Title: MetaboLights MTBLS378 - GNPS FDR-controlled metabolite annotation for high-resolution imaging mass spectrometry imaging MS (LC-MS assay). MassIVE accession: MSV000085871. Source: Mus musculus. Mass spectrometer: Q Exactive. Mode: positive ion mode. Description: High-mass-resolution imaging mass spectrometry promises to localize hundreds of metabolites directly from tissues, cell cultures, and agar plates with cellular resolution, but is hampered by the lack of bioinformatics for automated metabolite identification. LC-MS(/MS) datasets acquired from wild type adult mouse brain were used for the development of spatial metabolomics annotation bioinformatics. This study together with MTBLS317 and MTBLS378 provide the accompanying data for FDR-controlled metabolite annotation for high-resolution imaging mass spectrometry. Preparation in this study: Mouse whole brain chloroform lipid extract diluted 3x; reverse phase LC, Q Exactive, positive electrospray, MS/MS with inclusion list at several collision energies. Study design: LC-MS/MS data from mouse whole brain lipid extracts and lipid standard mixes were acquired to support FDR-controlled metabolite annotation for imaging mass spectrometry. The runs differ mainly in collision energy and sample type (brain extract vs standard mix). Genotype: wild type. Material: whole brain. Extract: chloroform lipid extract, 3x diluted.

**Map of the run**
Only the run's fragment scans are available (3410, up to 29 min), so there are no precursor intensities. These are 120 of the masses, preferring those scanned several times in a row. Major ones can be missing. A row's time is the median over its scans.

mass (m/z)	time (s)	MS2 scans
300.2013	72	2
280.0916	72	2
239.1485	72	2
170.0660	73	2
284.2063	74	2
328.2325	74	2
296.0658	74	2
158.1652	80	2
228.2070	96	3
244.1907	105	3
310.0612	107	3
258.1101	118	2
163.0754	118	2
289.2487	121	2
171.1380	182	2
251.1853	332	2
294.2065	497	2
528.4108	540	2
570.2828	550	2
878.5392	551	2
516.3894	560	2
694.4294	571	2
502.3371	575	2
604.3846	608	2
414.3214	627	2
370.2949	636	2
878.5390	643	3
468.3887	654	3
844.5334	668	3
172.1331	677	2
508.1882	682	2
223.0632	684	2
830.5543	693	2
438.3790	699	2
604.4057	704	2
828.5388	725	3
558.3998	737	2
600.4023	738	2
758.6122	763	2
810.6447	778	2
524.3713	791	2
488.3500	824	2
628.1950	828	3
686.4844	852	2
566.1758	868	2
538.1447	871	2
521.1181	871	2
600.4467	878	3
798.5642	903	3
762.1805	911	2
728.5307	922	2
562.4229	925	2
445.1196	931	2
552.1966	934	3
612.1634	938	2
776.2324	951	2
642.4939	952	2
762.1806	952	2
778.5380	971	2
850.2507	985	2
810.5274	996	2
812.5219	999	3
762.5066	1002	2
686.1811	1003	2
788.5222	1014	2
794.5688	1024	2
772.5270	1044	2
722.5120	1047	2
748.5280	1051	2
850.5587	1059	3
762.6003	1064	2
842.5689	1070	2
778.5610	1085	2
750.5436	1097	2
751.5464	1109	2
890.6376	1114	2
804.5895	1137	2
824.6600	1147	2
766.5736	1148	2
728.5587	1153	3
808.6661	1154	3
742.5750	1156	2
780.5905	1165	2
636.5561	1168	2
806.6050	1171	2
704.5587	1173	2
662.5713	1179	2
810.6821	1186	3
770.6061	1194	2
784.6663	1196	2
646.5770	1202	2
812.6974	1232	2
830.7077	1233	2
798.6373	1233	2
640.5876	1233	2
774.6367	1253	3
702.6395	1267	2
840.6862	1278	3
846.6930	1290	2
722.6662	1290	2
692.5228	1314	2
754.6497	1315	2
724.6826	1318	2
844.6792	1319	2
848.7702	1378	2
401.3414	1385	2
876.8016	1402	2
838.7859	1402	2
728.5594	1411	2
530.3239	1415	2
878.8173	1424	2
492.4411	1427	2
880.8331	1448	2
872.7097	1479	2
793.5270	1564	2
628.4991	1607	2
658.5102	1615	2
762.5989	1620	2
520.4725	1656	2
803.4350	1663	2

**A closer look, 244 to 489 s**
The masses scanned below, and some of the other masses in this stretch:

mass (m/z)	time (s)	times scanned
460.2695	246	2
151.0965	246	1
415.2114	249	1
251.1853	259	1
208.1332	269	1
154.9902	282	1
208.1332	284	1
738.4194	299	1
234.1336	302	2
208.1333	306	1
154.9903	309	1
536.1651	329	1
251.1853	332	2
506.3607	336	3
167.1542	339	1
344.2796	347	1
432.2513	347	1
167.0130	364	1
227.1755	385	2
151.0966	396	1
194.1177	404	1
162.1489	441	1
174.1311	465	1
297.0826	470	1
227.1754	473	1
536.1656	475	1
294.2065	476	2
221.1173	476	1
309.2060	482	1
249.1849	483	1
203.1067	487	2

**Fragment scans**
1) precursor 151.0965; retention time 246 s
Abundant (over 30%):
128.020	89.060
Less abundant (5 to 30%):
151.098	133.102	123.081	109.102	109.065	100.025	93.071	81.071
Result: Tentatively Triethylene glycol, OCCOCCOCCO or a related isomer (C6H14O4, [M+H]+). Estimated probability 0.52. Likely class: Organooxygen compounds.
Possible structures for C6H14O4 [M+H]+ (probability): Triethylene glycol, OCCOCCOCCO (46%); not listed (54%)

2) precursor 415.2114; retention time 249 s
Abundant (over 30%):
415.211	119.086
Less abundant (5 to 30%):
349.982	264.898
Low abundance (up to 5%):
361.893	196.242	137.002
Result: Tentative composition C24H31O6+. A better scan would help confirm this. Estimated probability 0.69.
Possible structures (probability): Dimethyldibenzylidene sorbitol, Cc1ccc(C2OC3COC(c4ccc(C)c(C)c4)OC3C(C(O)CO)O2)cc1C as [M+H]+ (15%); Schizandrin, COc1cc2c(c(OC)c1OC)-c1c(cc(OC)c(OC)c1OC)CC(C)(O)C(C)C2 as [M+H-H2O]+ (10%); CCc1ccc(C2OC3COC(c4ccc(CC)cc4)OC3C(C(O)CO)O2)cc1 as [M+H]+ (8%); not listed (67%)

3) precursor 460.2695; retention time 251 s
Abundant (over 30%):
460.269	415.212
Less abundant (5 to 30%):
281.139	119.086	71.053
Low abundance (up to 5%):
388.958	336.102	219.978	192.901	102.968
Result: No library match. No formula scored well. Neutral losses: C2H7N to 415.212. Fragments with one fitting formula: 119.086 C9H11+.

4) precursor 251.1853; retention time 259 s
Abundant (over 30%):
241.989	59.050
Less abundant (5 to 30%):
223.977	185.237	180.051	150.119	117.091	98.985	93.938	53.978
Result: Tentatively Tetrapropylene glycol, CC(O)COC(C)COC(C)COC(C)CO or a related isomer (C12H26O5, [M+H]+).

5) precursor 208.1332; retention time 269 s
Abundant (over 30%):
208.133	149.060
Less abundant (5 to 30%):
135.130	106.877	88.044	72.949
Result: Composition C12H18NO2+; not identified further. Estimated probability 0.93.

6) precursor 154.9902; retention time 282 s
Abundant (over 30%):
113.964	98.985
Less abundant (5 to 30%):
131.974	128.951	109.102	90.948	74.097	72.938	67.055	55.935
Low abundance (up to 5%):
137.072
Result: Likely inorganic or metal-containing ion. Estimated probability 0.80.

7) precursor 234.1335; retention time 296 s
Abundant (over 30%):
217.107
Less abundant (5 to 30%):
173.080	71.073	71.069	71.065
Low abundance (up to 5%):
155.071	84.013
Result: Fragments: 217.107 C10H17O5+, 173.080 C8H13O4+. Composition C10H20NO5+; not identified further. Estimated probability 1.00.
Possible structures for C10H16O5 [M+NH4]+ (probability): Lactone G (AA-DEG), O=C1CCCCC(=O)OCCOCCO1 (7%); CC1OC2OC(C)C3OC(C)OC3C2O1 (4%); 6-(2-ethenoxyethoxy)-6-oxohexanoic acid, C=COCCOC(=O)CCCCC(=O)O (4%); CC1OCC(C2CC3OC(C)OC3O2)O1 (3%); not listed (82%)

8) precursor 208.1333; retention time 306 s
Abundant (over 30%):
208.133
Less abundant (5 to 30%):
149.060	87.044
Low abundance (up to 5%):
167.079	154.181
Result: Peaks explained: 149.060 C9H9O2+, 87.044 C4H7O2+. Composition C12H18NO2+; not identified further. Estimated probability 0.95.

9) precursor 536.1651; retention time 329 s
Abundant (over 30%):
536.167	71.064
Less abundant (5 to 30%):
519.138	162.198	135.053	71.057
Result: Likely siloxane background ion. A better scan would help confirm this. Estimated probability 0.93.

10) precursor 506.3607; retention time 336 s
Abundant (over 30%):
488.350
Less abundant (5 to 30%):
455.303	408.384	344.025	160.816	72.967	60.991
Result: Assigned product ions: 488.350 C26H51NO5P+, 408.384 C26H50NO2+, 60.991 CHO3+. Tentative composition C26H53NO6P+. Estimated probability 0.76.
Possible structures for C26H52NO6P [M+H]+ (probability): C=CCCCCCCCCCCCCCCCCCCCCC(=O)NCC(O)COP(=O)(O)O (11%); not listed (89%)

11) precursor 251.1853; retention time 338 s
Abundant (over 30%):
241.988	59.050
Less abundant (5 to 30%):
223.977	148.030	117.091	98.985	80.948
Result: Fragment formulas: 117.091 C6H13O2+, 59.050 C3H7O+. Tentatively Tetrapropylene glycol, CC(O)COC(C)COC(C)COC(C)CO or a related isomer (C12H26O5, [M+H]+).

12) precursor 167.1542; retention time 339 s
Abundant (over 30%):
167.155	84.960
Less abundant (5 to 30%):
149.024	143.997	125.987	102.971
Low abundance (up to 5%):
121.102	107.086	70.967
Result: Tentative composition C10H19N2+. The call may need more than this one scan. Some main peaks are unassigned, so the spectrum may be mixed.

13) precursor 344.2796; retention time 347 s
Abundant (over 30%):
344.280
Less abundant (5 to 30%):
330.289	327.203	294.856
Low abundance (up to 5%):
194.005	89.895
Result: Tentative composition C19H38NO4+.

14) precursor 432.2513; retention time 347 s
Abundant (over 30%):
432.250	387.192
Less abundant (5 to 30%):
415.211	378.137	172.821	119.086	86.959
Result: Assigned ions: 387.192 C22H23N6O+, 119.086 C9H11+. Tentative composition C24H30N7O+. Estimated probability 0.65.

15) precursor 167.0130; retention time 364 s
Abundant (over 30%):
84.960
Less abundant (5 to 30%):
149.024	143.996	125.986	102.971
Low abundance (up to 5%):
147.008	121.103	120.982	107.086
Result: Likely inorganic or metal-containing ion. A better scan would help confirm this. Estimated probability 0.74.

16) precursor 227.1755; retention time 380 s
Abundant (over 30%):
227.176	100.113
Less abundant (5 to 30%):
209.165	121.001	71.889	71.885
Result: Fragments: 209.165 C12H21N2O+, 100.113 C6H14N+. Likely formula C12H22N2O2 ([M+H]+, ion C12H23N2O2+). Estimated probability 0.84.

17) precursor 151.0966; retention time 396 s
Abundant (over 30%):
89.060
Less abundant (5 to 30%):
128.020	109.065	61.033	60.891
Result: Likely formula C6H14O4 ([M+H]+, ion C6H15O4+). Estimated probability 0.88. Likely class: Organooxygen compounds.
Possible structures for C6H14O4 [M+H]+ (probability): Triethylene glycol, OCCOCCOCCO (41%); not listed (59%)

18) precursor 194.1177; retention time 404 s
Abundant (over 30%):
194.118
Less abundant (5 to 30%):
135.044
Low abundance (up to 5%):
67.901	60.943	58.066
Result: Likely formula C11H15NO2 ([M+H]+, ion C11H16NO2+). Estimated probability 0.92.
Possible structures for C11H15NO2 [M+H]+ (probability): 1,3-Benzodioxolylbutanamine, CCC(N)Cc1ccc2c(c1)OCO2 (9%); CNC(C)Cc1cccc(C(=O)O)c1 (in silico) (7%); not listed (84%)

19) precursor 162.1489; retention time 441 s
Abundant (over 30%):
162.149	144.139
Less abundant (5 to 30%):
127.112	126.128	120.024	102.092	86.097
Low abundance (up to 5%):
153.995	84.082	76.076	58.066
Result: Peaks explained: 144.139 C8H18NO+, 127.112 C8H15O+, 126.128 C8H16N+, 102.092 C5H12NO+, 86.097 C5H12N+, 84.082 C5H10N+. Composition C8H20NO2+; not identified further. Estimated probability 0.99.

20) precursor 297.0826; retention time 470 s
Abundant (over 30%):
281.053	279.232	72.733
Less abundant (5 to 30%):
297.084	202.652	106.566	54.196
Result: Likely siloxane background ion. Estimated probability 0.95.

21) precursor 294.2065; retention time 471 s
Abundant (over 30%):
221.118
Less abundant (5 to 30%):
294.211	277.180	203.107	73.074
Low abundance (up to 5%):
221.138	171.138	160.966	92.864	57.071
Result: Peaks explained: 277.180 C17H25O3+, 221.118 C13H17O3+. Composition C17H28NO3+; not identified further. Estimated probability 0.98.

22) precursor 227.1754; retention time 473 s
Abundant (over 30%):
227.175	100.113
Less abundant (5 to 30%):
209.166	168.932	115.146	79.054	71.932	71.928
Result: Assigned product ions: 209.166 C12H21N2O+, 100.113 C6H14N+, 79.054 C6H7+. Likely formula C12H22N2O2 ([M+H]+, ion C12H23N2O2+). Estimated probability 0.80.

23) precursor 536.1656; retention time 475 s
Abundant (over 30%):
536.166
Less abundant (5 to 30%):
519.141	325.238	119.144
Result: Likely siloxane background ion. A better scan would help confirm this. Estimated probability 0.93.

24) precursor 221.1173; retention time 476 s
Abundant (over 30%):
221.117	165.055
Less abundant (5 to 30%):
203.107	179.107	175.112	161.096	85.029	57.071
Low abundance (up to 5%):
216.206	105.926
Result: Assigned product ions: 179.107 C11H15O2+, 165.055 C9H9O3+, 161.096 C11H13O+. Composition C13H17O3+; not identified further. Estimated probability 1.00.

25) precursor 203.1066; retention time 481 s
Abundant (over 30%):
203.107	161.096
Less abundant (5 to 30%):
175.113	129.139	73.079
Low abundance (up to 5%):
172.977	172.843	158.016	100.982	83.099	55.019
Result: Likely formula C13H14O2 ([M+H]+, ion C13H15O2+). A better scan would help confirm this. Estimated probability 0.70.
Possible structures for C13H14O2 [M+H]+ (probability): octadecanoyl-[ACP], C=C(C)C1Cc2cc(C(C)=O)ccc2O1 (14%); CC(=O)c1ccc2c(c1)C=CC(C)(C)O2 (8%); not listed (78%)

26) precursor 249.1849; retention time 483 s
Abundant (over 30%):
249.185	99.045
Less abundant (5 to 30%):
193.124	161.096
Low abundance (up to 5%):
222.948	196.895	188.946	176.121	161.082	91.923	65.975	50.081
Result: Fragments: 161.096 C11H13O+, 99.045 C5H7O2+. Composition C16H25O2+; not identified further. Estimated probability 0.97.

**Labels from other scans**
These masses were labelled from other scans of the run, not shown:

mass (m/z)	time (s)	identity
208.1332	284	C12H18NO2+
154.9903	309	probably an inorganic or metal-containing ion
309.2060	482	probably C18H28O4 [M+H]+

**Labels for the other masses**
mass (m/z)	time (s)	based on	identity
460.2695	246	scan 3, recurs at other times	no label (perhaps background, or a peak's tail)
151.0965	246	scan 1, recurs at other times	tentatively Triethylene glycol or an isomer, C6H14O4 [M+H]+, usually a lab contaminant (perhaps background, or a peak's tail)
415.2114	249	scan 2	tentatively C24H31O6+
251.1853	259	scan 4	tentatively Tetrapropylene glycol or an isomer, C12H26O5 [M+H]+, usually a lab contaminant
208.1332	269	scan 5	C12H18NO2+
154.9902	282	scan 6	probably an inorganic or metal-containing ion
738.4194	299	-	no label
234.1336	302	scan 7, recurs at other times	C10H20NO5+ (perhaps background, or a peak's tail)
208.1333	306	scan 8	C12H18NO2+
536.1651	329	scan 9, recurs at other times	probably a siloxane background ion (perhaps background, or a peak's tail)
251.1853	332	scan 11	tentatively Tetrapropylene glycol or an isomer, C12H26O5 [M+H]+, usually a lab contaminant
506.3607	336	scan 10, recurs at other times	tentatively C26H53NO6P+ (perhaps background, or a peak's tail)
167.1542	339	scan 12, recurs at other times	tentatively C10H19N2+ (the spectrum may be mixed) (perhaps background, or a peak's tail)
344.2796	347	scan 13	tentatively C19H38NO4+
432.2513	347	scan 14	tentatively C24H30N7O+
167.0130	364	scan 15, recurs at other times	probably an inorganic or metal-containing ion (perhaps background, or a peak's tail)
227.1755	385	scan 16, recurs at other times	probably C12H22N2O2 [M+H]+ (perhaps background, or a peak's tail)
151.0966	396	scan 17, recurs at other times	probably C6H14O4 [M+H]+ (perhaps background, or a peak's tail)
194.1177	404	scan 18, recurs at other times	probably C11H15NO2 [M+H]+ (perhaps background, or a peak's tail)
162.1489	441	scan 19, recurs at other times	C8H20NO2+ (perhaps background, or a peak's tail)
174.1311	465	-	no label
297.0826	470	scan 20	probably a siloxane background ion
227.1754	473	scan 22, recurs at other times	probably C12H22N2O2 [M+H]+ (perhaps background, or a peak's tail)
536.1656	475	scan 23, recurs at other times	probably a siloxane background ion (perhaps background, or a peak's tail)
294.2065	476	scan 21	C17H28NO3+
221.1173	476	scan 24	C13H17O3+
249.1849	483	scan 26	C16H25O2+
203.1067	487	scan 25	probably C13H14O2 [M+H]+